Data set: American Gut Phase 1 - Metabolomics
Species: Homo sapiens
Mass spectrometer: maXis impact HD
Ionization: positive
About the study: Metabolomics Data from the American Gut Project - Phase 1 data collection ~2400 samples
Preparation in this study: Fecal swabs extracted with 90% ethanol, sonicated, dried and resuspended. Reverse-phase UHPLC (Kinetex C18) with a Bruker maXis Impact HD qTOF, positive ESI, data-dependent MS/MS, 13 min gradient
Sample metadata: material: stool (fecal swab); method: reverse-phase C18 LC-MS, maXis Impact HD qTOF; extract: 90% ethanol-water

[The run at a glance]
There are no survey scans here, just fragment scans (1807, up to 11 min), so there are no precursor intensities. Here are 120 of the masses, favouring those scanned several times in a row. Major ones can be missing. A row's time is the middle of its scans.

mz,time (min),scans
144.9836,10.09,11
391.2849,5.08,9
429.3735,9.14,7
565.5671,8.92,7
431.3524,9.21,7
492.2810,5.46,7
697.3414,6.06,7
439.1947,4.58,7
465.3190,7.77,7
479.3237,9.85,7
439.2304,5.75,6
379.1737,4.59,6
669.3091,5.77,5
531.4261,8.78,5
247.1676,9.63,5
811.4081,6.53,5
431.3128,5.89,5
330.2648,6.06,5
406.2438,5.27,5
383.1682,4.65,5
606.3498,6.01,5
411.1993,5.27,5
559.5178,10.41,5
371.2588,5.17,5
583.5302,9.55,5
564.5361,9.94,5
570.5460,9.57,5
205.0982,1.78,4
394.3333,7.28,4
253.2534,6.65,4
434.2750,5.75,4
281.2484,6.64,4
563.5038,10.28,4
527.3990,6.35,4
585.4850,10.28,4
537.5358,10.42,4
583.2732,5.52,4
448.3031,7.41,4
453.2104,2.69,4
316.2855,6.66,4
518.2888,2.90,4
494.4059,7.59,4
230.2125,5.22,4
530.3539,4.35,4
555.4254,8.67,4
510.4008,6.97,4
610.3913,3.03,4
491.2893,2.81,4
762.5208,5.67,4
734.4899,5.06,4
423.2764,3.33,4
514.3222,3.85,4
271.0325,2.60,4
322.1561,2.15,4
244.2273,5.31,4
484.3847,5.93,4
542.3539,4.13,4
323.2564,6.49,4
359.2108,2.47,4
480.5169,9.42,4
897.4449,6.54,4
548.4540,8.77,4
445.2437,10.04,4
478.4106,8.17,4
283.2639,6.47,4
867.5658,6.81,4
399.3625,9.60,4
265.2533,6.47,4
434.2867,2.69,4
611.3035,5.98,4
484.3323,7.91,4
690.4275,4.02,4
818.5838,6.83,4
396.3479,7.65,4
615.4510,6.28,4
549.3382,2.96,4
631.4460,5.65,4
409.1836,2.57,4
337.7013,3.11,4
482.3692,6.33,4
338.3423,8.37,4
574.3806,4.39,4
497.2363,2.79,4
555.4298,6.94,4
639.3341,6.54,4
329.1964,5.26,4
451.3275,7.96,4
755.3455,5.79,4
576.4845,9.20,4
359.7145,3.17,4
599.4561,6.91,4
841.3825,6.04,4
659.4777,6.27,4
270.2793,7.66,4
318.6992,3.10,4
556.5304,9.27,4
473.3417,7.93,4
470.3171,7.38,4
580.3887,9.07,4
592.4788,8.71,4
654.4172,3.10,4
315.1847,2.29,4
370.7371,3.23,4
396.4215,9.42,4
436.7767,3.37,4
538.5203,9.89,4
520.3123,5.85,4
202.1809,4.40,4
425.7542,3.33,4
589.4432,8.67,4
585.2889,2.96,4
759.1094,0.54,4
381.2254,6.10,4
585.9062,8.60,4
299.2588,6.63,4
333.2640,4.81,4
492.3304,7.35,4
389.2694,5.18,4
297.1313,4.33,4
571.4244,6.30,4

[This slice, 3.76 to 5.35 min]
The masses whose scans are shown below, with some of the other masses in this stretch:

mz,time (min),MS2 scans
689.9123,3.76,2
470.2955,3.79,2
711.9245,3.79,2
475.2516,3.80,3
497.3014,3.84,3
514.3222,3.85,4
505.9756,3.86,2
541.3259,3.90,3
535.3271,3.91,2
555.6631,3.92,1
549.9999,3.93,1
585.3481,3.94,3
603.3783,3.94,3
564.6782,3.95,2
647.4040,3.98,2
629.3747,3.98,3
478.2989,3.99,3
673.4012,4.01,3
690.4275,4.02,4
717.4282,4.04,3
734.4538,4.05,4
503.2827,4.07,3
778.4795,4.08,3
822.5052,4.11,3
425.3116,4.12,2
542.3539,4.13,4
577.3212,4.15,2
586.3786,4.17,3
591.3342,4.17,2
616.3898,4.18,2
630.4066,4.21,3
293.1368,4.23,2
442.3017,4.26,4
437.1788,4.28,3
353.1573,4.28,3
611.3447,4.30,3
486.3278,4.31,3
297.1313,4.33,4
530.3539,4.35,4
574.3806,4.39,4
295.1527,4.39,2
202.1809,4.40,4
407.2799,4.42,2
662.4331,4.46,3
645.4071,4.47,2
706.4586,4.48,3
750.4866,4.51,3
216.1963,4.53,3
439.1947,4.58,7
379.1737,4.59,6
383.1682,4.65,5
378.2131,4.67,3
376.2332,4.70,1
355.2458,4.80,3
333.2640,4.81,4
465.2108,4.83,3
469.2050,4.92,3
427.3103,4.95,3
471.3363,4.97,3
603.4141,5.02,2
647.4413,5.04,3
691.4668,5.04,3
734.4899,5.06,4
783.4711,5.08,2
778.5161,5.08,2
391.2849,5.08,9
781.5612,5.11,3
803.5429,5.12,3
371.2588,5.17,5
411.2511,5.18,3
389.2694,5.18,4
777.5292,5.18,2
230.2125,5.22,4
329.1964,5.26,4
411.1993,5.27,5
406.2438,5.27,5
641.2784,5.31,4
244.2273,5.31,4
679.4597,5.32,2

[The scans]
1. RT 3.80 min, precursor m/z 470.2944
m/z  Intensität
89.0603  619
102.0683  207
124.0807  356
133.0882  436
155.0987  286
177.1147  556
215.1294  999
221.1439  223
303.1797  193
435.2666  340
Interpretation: The ion is C21H44NO10+. Confidence 0.95.
Peaks: 215.1294 C11H19O4+; 177.1147 C11H15NO+•; 89.0603 C4H9O2+

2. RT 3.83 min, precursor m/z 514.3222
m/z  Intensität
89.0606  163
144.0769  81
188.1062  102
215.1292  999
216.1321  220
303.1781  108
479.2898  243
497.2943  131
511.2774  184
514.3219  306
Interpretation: Likely formula C23H44O11 ([M+NH4]+, ion C23H48NO11+). Confidence 0.91.
Peaks: 514.3219 C23H48NO11+ (precursor); 497.2943 C23H45O11+ loss of NH3; 479.2898 C23H43O10+ loss of H2O + NH3; 215.1292 C11H19O4+; 89.0606 C4H9O2+
Structure candidates for C23H44O11 [M+NH4]+, most likely first: O=C(O)CCCCCCCC(=O)OCCOCCOCCOCCOCCOCCOCCO (in silico) 0.20; other 0.80

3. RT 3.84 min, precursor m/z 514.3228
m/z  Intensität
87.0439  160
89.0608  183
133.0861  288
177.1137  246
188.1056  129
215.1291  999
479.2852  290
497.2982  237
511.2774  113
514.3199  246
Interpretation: Likely formula C23H44O11 ([M+NH4]+, ion C23H48NO11+). Confidence 0.91.
Peaks: 514.3199 C23H48NO11+ (precursor); 497.2982 C23H45O11+ loss of NH3; 479.2852 C23H43O10+ loss of H2O + NH3; 215.1291 C11H19O4+; 177.1137 C8H17O4+; 89.0608 C4H9O2+; 87.0439 C4H7O2+
Structure candidates for C23H44O11 [M+NH4]+, most likely first: O=C(O)CCCCCCCC(=O)OCCOCCOCCOCCOCCOCCOCCO (in silico) 0.20; other 0.80

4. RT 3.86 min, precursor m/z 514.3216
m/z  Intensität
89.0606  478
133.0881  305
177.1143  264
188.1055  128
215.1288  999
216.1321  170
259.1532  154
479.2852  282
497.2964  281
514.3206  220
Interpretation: The ion is C23H48NO11+. Confidence 0.95.
Peaks: 514.3206 C23H48NO11+ (precursor); 497.2964 C23H45O11+ loss of NH3; 479.2852 C23H43O10+ loss of H2O + NH3; 215.1288 C11H19O4+; 177.1143 C11H15NO+•; 89.0606 C4H9O2+

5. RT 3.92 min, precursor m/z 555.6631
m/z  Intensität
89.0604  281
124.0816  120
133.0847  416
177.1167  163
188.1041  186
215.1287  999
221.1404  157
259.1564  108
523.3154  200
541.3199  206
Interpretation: By mass alone: 89.0604 C4H9O2+.

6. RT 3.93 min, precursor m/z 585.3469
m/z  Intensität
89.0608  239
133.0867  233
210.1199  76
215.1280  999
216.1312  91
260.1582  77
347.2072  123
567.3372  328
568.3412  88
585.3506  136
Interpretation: Likely formula C27H52O13 ([M+H]+, ion C27H53O13+). Confidence 0.90.
Peaks: 585.3506 C27H53O13+ (precursor); 567.3372 C27H51O12+ loss of H2O; 347.2072 C17H31O7+; 215.1280 C11H19O4+; 89.0608 C4H9O2+
Structure candidates for C27H52O13 [M+H]+, most likely first: O=C(O)CCCCCCCC(=O)OCCOCCOCCOCCOCCOCCOCCOCCOCCO (in silico) 0.17; O=C(CCCCCCCC(=O)OCCOCCOCCOCCOCCO)OCCOCCOCCOCCO (in silico) 0.04; other 0.79

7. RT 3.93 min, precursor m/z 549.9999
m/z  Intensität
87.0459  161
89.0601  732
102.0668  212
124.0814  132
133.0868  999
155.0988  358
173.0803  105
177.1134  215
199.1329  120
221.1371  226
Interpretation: By mass alone: 89.0601 C4H9O2+.

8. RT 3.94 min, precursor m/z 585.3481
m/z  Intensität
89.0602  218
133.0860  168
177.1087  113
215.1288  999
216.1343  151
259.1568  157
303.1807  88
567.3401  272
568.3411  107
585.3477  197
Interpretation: Likely formula C27H52O13 ([M+H]+, ion C27H53O13+). Confidence 0.91.
Peaks: 585.3477 C27H53O13+ (precursor); 567.3401 C27H51O12+ loss of H2O; 303.1807 C15H27O6+; 259.1568 C13H23O5+; 215.1288 C11H19O4+; 89.0602 C4H9O2+
Structure candidates for C27H52O13 [M+H]+, most likely first: O=C(O)CCCCCCCC(=O)OCCOCCOCCOCCOCCOCCOCCOCCOCCO (in silico) 0.17; O=C(CCCCCCCC(=O)OCCOCCOCCOCCOCCO)OCCOCCOCCOCCO (in silico) 0.04; other 0.79

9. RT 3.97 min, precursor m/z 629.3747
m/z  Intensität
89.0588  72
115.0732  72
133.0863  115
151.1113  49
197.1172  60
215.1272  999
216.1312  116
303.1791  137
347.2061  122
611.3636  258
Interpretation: Likely formula C29H56O14 ([M+H]+, ion C29H57O14+). Confidence 0.93.
Peaks: 611.3636 C29H55O13+ loss of H2O; 347.2061 C17H31O7+; 215.1272 C11H19O4+; 197.1172 C11H17O3+; 151.1113 C10H15O+
Structure candidates for C29H56O14 [M+H]+, most likely first: O=C(O)CCCCCCCC(=O)OCCOCCOCCOCCOCCOCCOCCOCCOCCOCCO (in silico) 0.20; other 0.80

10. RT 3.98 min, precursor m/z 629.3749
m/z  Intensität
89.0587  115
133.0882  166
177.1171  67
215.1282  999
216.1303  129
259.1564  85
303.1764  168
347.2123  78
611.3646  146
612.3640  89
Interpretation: Likely formula C29H56O14 ([M+H]+, ion C29H57O14+). Confidence 0.95.
Peaks: 611.3646 C29H55O13+ loss of H2O; 303.1764 C22H23O+; 259.1564 C13H23O5+; 215.1282 C11H19O4+
Structure candidates for C29H56O14 [M+H]+, most likely first: O=C(O)CCCCCCCC(=O)OCCOCCOCCOCCOCCOCCOCCOCCOCCOCCO (in silico) 0.20; other 0.80

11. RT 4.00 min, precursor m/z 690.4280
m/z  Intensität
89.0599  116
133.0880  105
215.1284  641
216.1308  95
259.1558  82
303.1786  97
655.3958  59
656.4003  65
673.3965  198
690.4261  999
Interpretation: Likely formula C31H60O15 ([M+NH4]+, ion C31H64NO15+). Confidence 0.91.
Peaks: 690.4261 C31H64NO15+ (precursor); 655.3958 C31H59O14+ loss of H2O + NH3; 259.1558 C13H23O5+; 215.1284 C11H19O4+; 89.0599 C4H9O2+
Structure candidates for C31H60O15 [M+NH4]+, most likely first: O=C(O)CCCCCCCC(=O)OCCOCCOCCOCCOCCOCCOCCOCCOCCOCCOCCO (in silico) 0.19; other 0.81

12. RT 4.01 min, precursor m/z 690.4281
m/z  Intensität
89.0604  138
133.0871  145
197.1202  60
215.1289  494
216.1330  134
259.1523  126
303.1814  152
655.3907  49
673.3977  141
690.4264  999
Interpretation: Likely formula C31H60O15 ([M+NH4]+, ion C31H64NO15+). Confidence 0.93.
Peaks: 690.4264 C31H64NO15+ (precursor); 655.3907 C31H59O14+ loss of H2O + NH3; 303.1814 C15H27O6+; 215.1289 C11H19O4+; 197.1202 C14H15N+•; 89.0604 C4H9O2+
Structure candidates for C31H60O15 [M+NH4]+, most likely first: O=C(O)CCCCCCCC(=O)OCCOCCOCCOCCOCCOCCOCCOCCOCCOCCOCCO (in silico) 0.19; other 0.81

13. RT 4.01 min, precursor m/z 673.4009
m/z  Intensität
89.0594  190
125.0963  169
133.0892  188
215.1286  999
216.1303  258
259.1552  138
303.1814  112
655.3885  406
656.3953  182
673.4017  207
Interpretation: Appears at about the same time as scan 11, and the two masses fit one molecule, C31H60O15, as [M+NH4]+ there and [M+H]+ here. That would make the ion C31H61O15+.
Peaks: 673.4017 C31H61O15+ (precursor); 655.3885 C31H59O14+ loss of H2O; 303.1814 C15H27O6+; 259.1552 C13H23O5+; 215.1286 C11H19O4+; 125.0963 C8H13O+; 89.0594 C4H9O2+
Structure candidates for C31H60O15 [M+H]+, most likely first: O=C(O)CCCCCCCC(=O)OCCOCCOCCOCCOCCOCCOCCOCCOCCOCCOCCO (in silico) 0.22; other 0.78

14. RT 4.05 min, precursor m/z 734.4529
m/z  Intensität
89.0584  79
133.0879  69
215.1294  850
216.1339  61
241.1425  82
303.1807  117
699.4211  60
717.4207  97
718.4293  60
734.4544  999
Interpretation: Likely formula C33H64O16 ([M+NH4]+, ion C33H68NO16+). Confidence 0.91.
Peaks: 734.4544 C33H68NO16+ (precursor); 718.4293 C32H64NO16+ loss of CH4; 699.4211 C33H63O15+ loss of H2O + NH3; 303.1807 C15H27O6+; 215.1294 C11H19O4+
Structure candidates for C33H64O16 [M+NH4]+, most likely first: O=C(O)CCCCCCCC(=O)OCCOCCOCCOCCOCCOCCOCCOCCOCCOCCOCCOCCO (in silico) 0.19; other 0.81

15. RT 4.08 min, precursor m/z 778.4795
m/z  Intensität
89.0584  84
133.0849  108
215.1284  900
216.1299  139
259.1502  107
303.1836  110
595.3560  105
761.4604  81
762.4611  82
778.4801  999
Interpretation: Likely formula C35H68O17 ([M+NH4]+, ion C35H72NO17+). Confidence 0.91.
Peaks: 778.4801 C35H72NO17+ (precursor); 761.4604 C35H69O17+ loss of NH3; 303.1836 C18H25NO3+•; 259.1502 C20H19+; 215.1284 C11H19O4+
Structure candidates for C35H68O17 [M+NH4]+, most likely first: O=C(O)CCCCCCCC(=O)OCCOCCOCCOCCOCCOCCOCCOCCOCCOCCOCCOCCOCCO (in silico) 0.20; other 0.80

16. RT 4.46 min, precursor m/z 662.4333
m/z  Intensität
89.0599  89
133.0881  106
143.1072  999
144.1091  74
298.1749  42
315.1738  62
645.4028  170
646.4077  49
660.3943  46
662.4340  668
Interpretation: Tentatively CCCCCC(=O)OCCOCCOCCOCCOCCOCCOCCOCCOCCOCCOCCOCCO (C30H60O14, [M+NH4]+). Confidence 0.65.
Peaks: 662.4340 C30H64NO14+ (precursor); 315.1738 C23H23O+; 143.1072 C8H15O2+; 89.0599 C4H9O2+
Structure candidates for C30H60O14 [M+NH4]+, most likely first: CCCCCC(=O)OCCOCCOCCOCCOCCOCCOCCOCCOCCOCCOCCOCCO 0.65; other 0.35

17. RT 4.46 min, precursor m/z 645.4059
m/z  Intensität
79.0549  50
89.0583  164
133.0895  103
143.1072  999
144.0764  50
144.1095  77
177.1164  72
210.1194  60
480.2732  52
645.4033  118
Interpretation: Comes out with scan 16, and the two masses fit one molecule, C30H60O14, as [M+NH4]+ there and [M+H]+ here. So this ion is probably C30H61O14+.
Peaks: 645.4033 C30H61O14+ (precursor); 143.1072 C8H15O2+; 79.0549 C6H7+

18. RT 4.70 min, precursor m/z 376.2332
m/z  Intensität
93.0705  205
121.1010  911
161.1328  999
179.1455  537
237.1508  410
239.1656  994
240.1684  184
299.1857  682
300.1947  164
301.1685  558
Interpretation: Likely formula C18H30O7 ([M+NH4]+, ion C18H34NO7+). Confidence 0.95.
Peaks: 299.1857 C16H27O5+ loss of C2H7NO2; 239.1656 C14H23O3+; 161.1328 C12H17+; 121.1010 C9H13+; 93.0705 C7H9+

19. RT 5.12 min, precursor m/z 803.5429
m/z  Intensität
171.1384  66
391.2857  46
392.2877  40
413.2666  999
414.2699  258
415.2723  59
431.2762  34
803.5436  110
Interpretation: The ion is C48H76NaO8+. Confidence 1.00.
Peaks: 803.5436 C48H76NaO8+ (precursor); 413.2666 C24H38NaO4+; 171.1384 C10H19O2+

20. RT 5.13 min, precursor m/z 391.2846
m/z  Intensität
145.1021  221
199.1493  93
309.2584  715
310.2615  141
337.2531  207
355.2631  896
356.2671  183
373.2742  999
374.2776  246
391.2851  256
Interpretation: C24H38O4, seen as [M+H]+. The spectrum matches 12-Ketolithocholic acid, C1CC2C(CC(=O)C3(C)C(C(C)CCC(=O)O)CCC23)C2(C)CCC(O)CC12 (MSI level 2).
Peaks: 391.2851 C24H39O4+ (precursor); 373.2742 C24H37O3+ loss of H2O; 355.2631 C24H35O2+ loss of 2 H2O; 337.2531 C24H33O+ loss of 3 H2O; 309.2584 C23H33+; 199.1493 C15H19+; 145.1021 C11H13+

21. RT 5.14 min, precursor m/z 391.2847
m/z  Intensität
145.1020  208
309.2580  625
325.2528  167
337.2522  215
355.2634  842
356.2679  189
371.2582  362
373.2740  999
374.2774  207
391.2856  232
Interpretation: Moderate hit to 12-Ketolithocholic acid, CC(CCC(=O)O)C1CCC2C3CCC4CC(O)CCC4(C)C3CC(=O)C12C; C24H38O4 as [M+H]+. The formula is firmer than the structure. Class: Steroids and steroid derivatives.
Peaks: 391.2856 C24H39O4+ (precursor); 373.2740 C24H37O3+ loss of H2O; 355.2634 C24H35O2+ loss of 2 H2O; 337.2522 C24H33O+ loss of 3 H2O; 309.2580 C23H33+; 145.1020 C11H13+

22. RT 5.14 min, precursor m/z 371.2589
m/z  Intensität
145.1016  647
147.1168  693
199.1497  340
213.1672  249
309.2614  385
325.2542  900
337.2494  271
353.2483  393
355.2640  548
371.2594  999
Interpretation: The ion is C24H35O3+. Confidence 1.00.
Peaks: 371.2594 C24H35O3+ (precursor); 353.2483 C24H33O2+ loss of H2O; 325.2542 C23H33O+ loss of CH2O2; 199.1497 C15H19+; 147.1168 C11H15+; 145.1016 C11H13+

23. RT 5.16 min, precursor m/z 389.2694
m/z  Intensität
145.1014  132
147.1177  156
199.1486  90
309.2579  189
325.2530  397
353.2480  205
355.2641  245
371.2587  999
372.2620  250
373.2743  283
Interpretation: The ion is C24H37O4+. Confidence 1.00. Likely class: Steroids and steroid derivatives.
Peaks: 371.2587 C24H35O3+ loss of H2O; 353.2480 C24H33O2+ loss of 2 H2O; 325.2530 C23H33O+ loss of CH2O2 + H2O; 309.2579 C23H33+ loss of CH4O4; 199.1486 C15H19+; 147.1177 C11H15+; 145.1014 C11H13+

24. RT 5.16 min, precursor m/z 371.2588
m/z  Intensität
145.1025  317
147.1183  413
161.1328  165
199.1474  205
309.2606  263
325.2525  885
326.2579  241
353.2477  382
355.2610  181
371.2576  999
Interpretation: The ion is C24H35O3+. Confidence 1.00. Likely class: Steroids and steroid derivatives.
Peaks: 371.2576 C24H35O3+ (precursor); 353.2477 C24H33O2+ loss of H2O; 325.2525 C23H33O+ loss of CH2O2; 309.2606 C23H33+ loss of CH2O3; 161.1328 C12H17+; 147.1183 C11H15+; 145.1025 C11H13+

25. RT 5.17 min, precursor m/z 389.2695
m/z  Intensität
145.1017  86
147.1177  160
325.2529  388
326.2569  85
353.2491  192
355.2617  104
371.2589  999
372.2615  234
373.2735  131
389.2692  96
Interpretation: The ion is C24H37O4+. Confidence 1.00. Likely class: Steroids and steroid derivatives.
Peaks: 389.2692 C24H37O4+ (precursor); 371.2589 C24H35O3+ loss of H2O; 353.2491 C24H33O2+ loss of 2 H2O; 325.2529 C23H33O+ loss of CH2O2 + H2O; 147.1177 C11H15+; 145.1017 C11H13+

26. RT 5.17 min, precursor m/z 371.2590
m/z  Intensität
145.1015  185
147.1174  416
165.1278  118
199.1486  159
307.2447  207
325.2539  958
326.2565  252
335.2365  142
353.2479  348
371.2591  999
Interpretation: The ion is C24H35O3+. Confidence 1.00. Likely class: Steroids and steroid derivatives.
Peaks: 371.2591 C24H35O3+ (precursor); 353.2479 C24H33O2+ loss of H2O; 335.2365 C24H31O+ loss of 2 H2O; 325.2539 C23H33O+ loss of CH2O2; 307.2447 C23H31+ loss of CH2O2 + H2O; 199.1486 C15H19+; 165.1278 C11H17O+; 147.1174 C11H15+; 145.1015 C11H13+

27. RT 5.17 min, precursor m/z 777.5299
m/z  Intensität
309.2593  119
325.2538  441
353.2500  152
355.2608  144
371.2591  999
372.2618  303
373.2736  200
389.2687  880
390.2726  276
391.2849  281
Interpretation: The ion is C48H73O8+. Confidence 1.00. Likely class: Steroids and steroid derivatives.
Peaks: 391.2849 C24H39O4+; 389.2687 C24H37O4+; 373.2736 C24H37O3+; 371.2591 C24H35O3+; 353.2500 C24H33O2+; 325.2538 C23H33O+; 309.2593 C23H33+

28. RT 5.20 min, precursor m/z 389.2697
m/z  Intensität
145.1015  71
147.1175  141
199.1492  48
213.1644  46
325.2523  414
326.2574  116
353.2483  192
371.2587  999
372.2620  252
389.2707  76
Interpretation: The ion is C24H37O4+. Confidence 1.00. Likely class: Steroids and steroid derivatives.
Peaks: 389.2707 C24H37O4+ (precursor); 371.2587 C24H35O3+ loss of H2O; 353.2483 C24H33O2+ loss of 2 H2O; 325.2523 C23H33O+ loss of CH2O2 + H2O; 213.1644 C16H21+; 199.1492 C15H19+; 147.1175 C11H15+; 145.1015 C11H13+

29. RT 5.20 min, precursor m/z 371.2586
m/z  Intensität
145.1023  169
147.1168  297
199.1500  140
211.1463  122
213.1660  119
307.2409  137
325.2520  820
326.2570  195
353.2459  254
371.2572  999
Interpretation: The ion is C24H35O3+. Confidence 1.00. Likely class: Steroids and steroid derivatives.
Peaks: 371.2572 C24H35O3+ (precursor); 325.2520 C23H33O+ loss of CH2O2; 213.1660 C16H21+; 199.1500 C15H19+; 147.1168 C11H15+; 145.1023 C11H13+
Structure candidates for C24H34O3 [M+H]+, most likely first: CC(CCC(=O)O)C1CCC2C3C=CC4C=CCCC4(C)C3CC(=O)C12C (in silico) 0.10; 3-Oxo-5beta-chola-8(14),11-dien-24-oic Acid, CC(CCC(=O)O)C1CCC2=C3CCC4CC(=O)CCC4(C)C3C=CC21C 0.04; other 0.86

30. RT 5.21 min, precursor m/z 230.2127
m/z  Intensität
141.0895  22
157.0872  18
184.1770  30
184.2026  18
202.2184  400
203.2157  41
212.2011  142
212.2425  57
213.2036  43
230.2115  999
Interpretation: Likely formula C13H27NO2 ([M+H]+, ion C13H28NO2+). Confidence 0.93.
Peaks: 230.2115 C13H28NO2+ (precursor); 212.2011 C13H26NO+ loss of H2O; 202.2184 C12H28NO+ loss of CO

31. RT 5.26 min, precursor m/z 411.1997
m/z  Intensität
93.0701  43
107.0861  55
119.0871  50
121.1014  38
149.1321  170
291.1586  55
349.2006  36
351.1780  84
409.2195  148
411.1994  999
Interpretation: Likely formula C19H32O8 ([M+Na]+, ion C19H32NaO8+). Confidence 0.94. Likely class: Carboxylic acids and derivatives.
Peaks: 411.1994 C19H32NaO8+ (precursor); 351.1780 C17H28NaO6+ loss of C2H4O2; 349.2006 C18H30NaO5+ loss of CH2O3; 149.1321 C11H17+; 121.1014 C9H13+; 119.0871 C9H11+; 107.0861 C8H11+; 93.0701 C7H9+

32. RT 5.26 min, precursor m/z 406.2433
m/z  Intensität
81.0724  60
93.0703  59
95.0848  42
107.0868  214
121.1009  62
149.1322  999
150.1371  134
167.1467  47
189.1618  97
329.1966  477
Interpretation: Comes out with scan 31, and together they fit one molecule, C19H32O8, as [M+Na]+ there and [M+NH4]+ here. So this ion is probably C19H36NO8+.
Peaks: 329.1966 C17H29O6+ loss of C2H7NO2; 149.1322 C11H17+; 121.1009 C9H13+; 107.0868 C8H11+; 93.0703 C7H9+

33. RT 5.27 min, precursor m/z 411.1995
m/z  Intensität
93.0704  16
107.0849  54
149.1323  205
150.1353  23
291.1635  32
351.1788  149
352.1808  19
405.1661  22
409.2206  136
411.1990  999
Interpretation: Likely formula C19H32O8 ([M+Na]+, ion C19H32NaO8+). Confidence 0.96. Likely class: Carboxylic acids and derivatives.
Peaks: 411.1990 C19H32NaO8+ (precursor); 351.1788 C17H28NaO6+ loss of C2H4O2; 149.1323 C11H17+; 107.0849 C8H11+; 93.0704 C7H9+

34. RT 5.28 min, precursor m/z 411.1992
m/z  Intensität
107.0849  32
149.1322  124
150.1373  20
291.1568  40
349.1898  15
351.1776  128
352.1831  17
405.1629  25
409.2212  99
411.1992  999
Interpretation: Likely formula C19H32O8 ([M+Na]+, ion C19H32NaO8+). Confidence 0.97. Likely class: Carboxylic acids and derivatives.
Peaks: 411.1992 C19H32NaO8+ (precursor); 351.1776 C17H28NaO6+ loss of C2H4O2; 291.1568 C15H24NaO4+; 149.1322 C11H17+; 107.0849 C8H11+

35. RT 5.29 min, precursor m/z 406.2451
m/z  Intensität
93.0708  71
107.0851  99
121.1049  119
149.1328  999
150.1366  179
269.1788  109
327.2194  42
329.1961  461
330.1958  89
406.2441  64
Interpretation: Appears at about the same time as scan 31, and together they fit one molecule, C19H32O8, as [M+Na]+ there and [M+NH4]+ here. That would make the ion C19H36NO8+.
Peaks: 406.2441 C19H36NO8+ (precursor); 329.1961 C17H29O6+ loss of C2H7NO2; 327.2194 C18H31O5+ loss of CH5NO3; 269.1788 C18H23NO+•; 149.1328 C11H17+; 107.0851 C8H11+; 93.0708 C7H9+

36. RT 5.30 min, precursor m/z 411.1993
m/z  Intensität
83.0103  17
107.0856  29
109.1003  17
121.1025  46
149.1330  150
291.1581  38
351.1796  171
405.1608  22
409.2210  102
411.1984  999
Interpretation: Likely formula C19H32O8 ([M+Na]+, ion C19H32NaO8+). Confidence 0.95. Likely class: Carboxylic acids and derivatives.
Peaks: 411.1984 C19H32NaO8+ (precursor); 351.1796 C17H28NaO6+ loss of C2H4O2; 291.1581 C15H24NaO4+; 149.1330 C11H17+; 121.1025 C9H13+; 107.0856 C8H11+; 83.0103 C2H4NaO2+

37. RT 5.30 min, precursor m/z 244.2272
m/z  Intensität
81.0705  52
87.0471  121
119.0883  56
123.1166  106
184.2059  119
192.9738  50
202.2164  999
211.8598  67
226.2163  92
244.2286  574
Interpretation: Likely formula C14H29NO2 ([M+H]+, ion C14H30NO2+). Confidence 0.95. Likely class: Carboxylic acids and derivatives.
Peaks: 244.2286 C14H30NO2+ (precursor); 226.2163 C14H28NO+ loss of H2O; 202.2164 C12H28NO+ loss of C2H2O; 184.2059 C12H26N+ loss of C2H4O2; 123.1166 C9H15+; 81.0705 C6H9+
Structure candidates for C14H29NO2 [M+H]+, most likely first: CCCCCCCCCCN(CCO)C(C)=O (in silico) 0.21; other 0.79

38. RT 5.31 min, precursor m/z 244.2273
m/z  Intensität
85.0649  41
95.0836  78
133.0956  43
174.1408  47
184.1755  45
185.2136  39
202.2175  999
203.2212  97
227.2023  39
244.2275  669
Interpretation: Likely formula C14H29NO2 ([M+H]+, ion C14H30NO2+). Confidence 0.96.
Peaks: 244.2275 C14H30NO2+ (precursor); 202.2175 C12H28NO+ loss of C2H2O; 85.0649 C5H9O+
Structure candidates for C14H29NO2 [M+H]+, most likely first: N-(12-hydroxydodecyl)acetamide, CC(=O)NCCCCCCCCCCCCO 0.15; N-dodecyl-N-hydroxyacetamide, CCCCCCCCCCCCN(O)C(C)=O 0.04; CC(=O)OCCCCCCCCCCCCN (in silico) 0.03; other 0.78

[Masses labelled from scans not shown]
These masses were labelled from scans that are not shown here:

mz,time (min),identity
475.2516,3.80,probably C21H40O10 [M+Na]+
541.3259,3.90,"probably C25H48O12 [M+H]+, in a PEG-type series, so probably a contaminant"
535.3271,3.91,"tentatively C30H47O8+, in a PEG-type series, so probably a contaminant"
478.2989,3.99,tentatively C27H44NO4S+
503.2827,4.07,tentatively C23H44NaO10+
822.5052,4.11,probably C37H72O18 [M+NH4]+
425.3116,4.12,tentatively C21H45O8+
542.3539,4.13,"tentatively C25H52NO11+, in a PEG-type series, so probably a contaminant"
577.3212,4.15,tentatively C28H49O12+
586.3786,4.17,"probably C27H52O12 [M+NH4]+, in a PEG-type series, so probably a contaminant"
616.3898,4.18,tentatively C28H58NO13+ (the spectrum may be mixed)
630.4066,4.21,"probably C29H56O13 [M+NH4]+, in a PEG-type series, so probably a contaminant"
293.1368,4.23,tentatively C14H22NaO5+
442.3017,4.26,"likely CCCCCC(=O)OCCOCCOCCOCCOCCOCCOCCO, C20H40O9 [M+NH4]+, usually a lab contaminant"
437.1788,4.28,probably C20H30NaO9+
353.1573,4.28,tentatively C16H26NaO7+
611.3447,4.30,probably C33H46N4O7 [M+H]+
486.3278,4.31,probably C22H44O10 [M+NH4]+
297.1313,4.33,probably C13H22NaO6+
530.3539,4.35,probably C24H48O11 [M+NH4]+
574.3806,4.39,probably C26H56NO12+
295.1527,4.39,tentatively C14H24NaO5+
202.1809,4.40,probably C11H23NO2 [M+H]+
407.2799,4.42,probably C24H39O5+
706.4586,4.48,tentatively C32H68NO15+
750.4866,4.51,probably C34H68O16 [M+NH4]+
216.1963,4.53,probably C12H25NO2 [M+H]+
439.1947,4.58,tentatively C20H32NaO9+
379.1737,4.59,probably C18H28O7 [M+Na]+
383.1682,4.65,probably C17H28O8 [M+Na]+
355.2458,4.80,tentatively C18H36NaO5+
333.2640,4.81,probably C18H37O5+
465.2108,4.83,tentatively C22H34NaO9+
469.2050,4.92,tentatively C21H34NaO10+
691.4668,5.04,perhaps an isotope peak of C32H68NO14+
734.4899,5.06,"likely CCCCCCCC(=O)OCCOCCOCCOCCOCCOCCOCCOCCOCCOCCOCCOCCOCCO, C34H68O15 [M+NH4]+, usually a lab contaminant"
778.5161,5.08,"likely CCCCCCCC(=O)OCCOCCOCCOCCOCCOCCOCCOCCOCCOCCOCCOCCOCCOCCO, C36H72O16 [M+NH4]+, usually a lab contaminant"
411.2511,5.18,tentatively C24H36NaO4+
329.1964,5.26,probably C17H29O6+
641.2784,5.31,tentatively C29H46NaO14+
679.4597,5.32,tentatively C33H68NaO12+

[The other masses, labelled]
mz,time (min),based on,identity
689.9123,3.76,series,"probably an ethoxylated polymer, in a series with steps of C2H4O"
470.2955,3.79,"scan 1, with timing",probably [M+NH4]+ of the molecule that gives 475.2516 (C21H40O10)
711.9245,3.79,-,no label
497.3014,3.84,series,"probably an ethoxylated polymer, in a series with steps of C2H4O"
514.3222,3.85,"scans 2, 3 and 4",probably C23H44O11 [M+NH4]+
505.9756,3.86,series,"probably an ethoxylated polymer, in a series with steps of C2H4O"
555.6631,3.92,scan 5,no label
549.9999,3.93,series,"probably an ethoxylated polymer, in a series with steps of C2H4O"
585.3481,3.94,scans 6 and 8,"probably C27H52O13 [M+H]+, in a PEG-type series, so probably a contaminant"
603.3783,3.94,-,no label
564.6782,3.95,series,"probably an ethoxylated polymer, in a series with steps of C2H4O"
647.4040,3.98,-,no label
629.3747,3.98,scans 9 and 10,"probably C29H56O14 [M+H]+, in a PEG-type series, so probably a contaminant"
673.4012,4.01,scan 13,"probably C31H60O15 [M+H]+, in a PEG-type series, so probably a contaminant"
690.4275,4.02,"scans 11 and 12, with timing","probably [M+NH4]+ of the molecule that gives 673.4012 (C31H60O15), in a PEG-type series, so probably a contaminant"
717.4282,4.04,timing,probably [M+H]+ of the molecule that gives 734.4538 (C33H64O16)
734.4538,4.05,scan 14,probably C33H64O16 [M+NH4]+
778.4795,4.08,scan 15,probably C35H68O17 [M+NH4]+
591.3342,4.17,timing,"probably [M+Na]+ of the molecule that gives 586.3786 (C27H52O12), in a PEG-type series, so probably a contaminant"
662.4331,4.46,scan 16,"tentatively CCCCCC(=O)OCCOCCOCCOCCOCCOCCOCCOCCOCCOCCOCCOCCO, C30H60O14 [M+NH4]+, usually a lab contaminant"
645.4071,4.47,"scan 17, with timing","probably [M+H]+ of the molecule that gives 662.4331 (C30H60O14), usually a lab contaminant"
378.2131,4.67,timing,probably [M+NH4]+ of the molecule that gives 383.1682 (C17H28O8)
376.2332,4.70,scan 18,probably C18H30O7 [M+NH4]+
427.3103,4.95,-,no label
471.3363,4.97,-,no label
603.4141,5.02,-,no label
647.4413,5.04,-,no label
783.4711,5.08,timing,"probably [M+Na]+ of the molecule that gives 778.5161 (C36H72O16), usually a lab contaminant"
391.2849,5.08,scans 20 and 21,"putatively 12-Ketolithocholic acid, C24H38O4 [M+H]+"
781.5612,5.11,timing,probably [2M+H]+ of the molecule that gives 391.2849 (putatively 12-Ketolithocholic acid)
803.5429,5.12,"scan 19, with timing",probably [2M+Na]+ of the molecule that gives 391.2849 (putatively 12-Ketolithocholic acid)
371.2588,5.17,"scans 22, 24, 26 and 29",C24H35O3+
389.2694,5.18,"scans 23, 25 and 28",C24H37O4+
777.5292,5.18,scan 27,C48H73O8+
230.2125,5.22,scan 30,probably C13H27NO2 [M+H]+
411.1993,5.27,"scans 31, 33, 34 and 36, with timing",probably [M+Na]+ of the molecule that gives 406.2438 (C19H32O8)
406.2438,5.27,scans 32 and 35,probably C19H32O8 [M+NH4]+
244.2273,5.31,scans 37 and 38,probably C14H29NO2 [M+H]+

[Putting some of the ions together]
- At 3.80 min, 2 masses probably come from one molecule, C21H40O10: 475.2516 [M+Na]+ and 470.2955 [M+NH4]+.
- At 4.01 min, 2 masses probably come from one molecule, C31H60O15, in a PEG-type series, so probably a contaminant: 673.4012 [M+H]+ and 690.4275 [M+NH4]+.
- At 4.05 min, 2 masses probably come from one molecule, C33H64O16: 734.4538 [M+NH4]+ and 717.4282 [M+H]+.
- At 4.17 min, 2 masses probably come from one molecule, C27H52O12, in a PEG-type series, so probably a contaminant: 586.3786 [M+NH4]+ and 591.3342 [M+Na]+.
- At 4.46 min, 2 masses probably come from one molecule, tentatively CCCCCC(=O)OCCOCCOCCOCCOCCOCCOCCOCCOCCOCCOCCOCCO (C30H60O14), usually a lab contaminant: 662.4331 [M+NH4]+ and 645.4071 [M+H]+.
- At 4.65 min, 2 masses probably come from one molecule, C17H28O8: 383.1682 [M+Na]+ and 378.2131 [M+NH4]+.
- At 5.08 min, 2 masses probably come from one molecule, likely CCCCCCCC(=O)OCCOCCOCCOCCOCCOCCOCCOCCOCCOCCOCCOCCOCCOCCO (C36H72O16), usually a lab contaminant: 778.5161 [M+NH4]+ and 783.4711 [M+Na]+.
- At 5.08 min, 3 masses probably come from one molecule, putatively 12-Ketolithocholic acid (C24H38O4): 391.2849 [M+H]+, 781.5612 [2M+H]+ and 803.5429 [2M+Na]+.
- At 5.27 min, 2 masses probably come from one molecule, C19H32O8: 406.2438 [M+NH4]+ and 411.1993 [M+Na]+.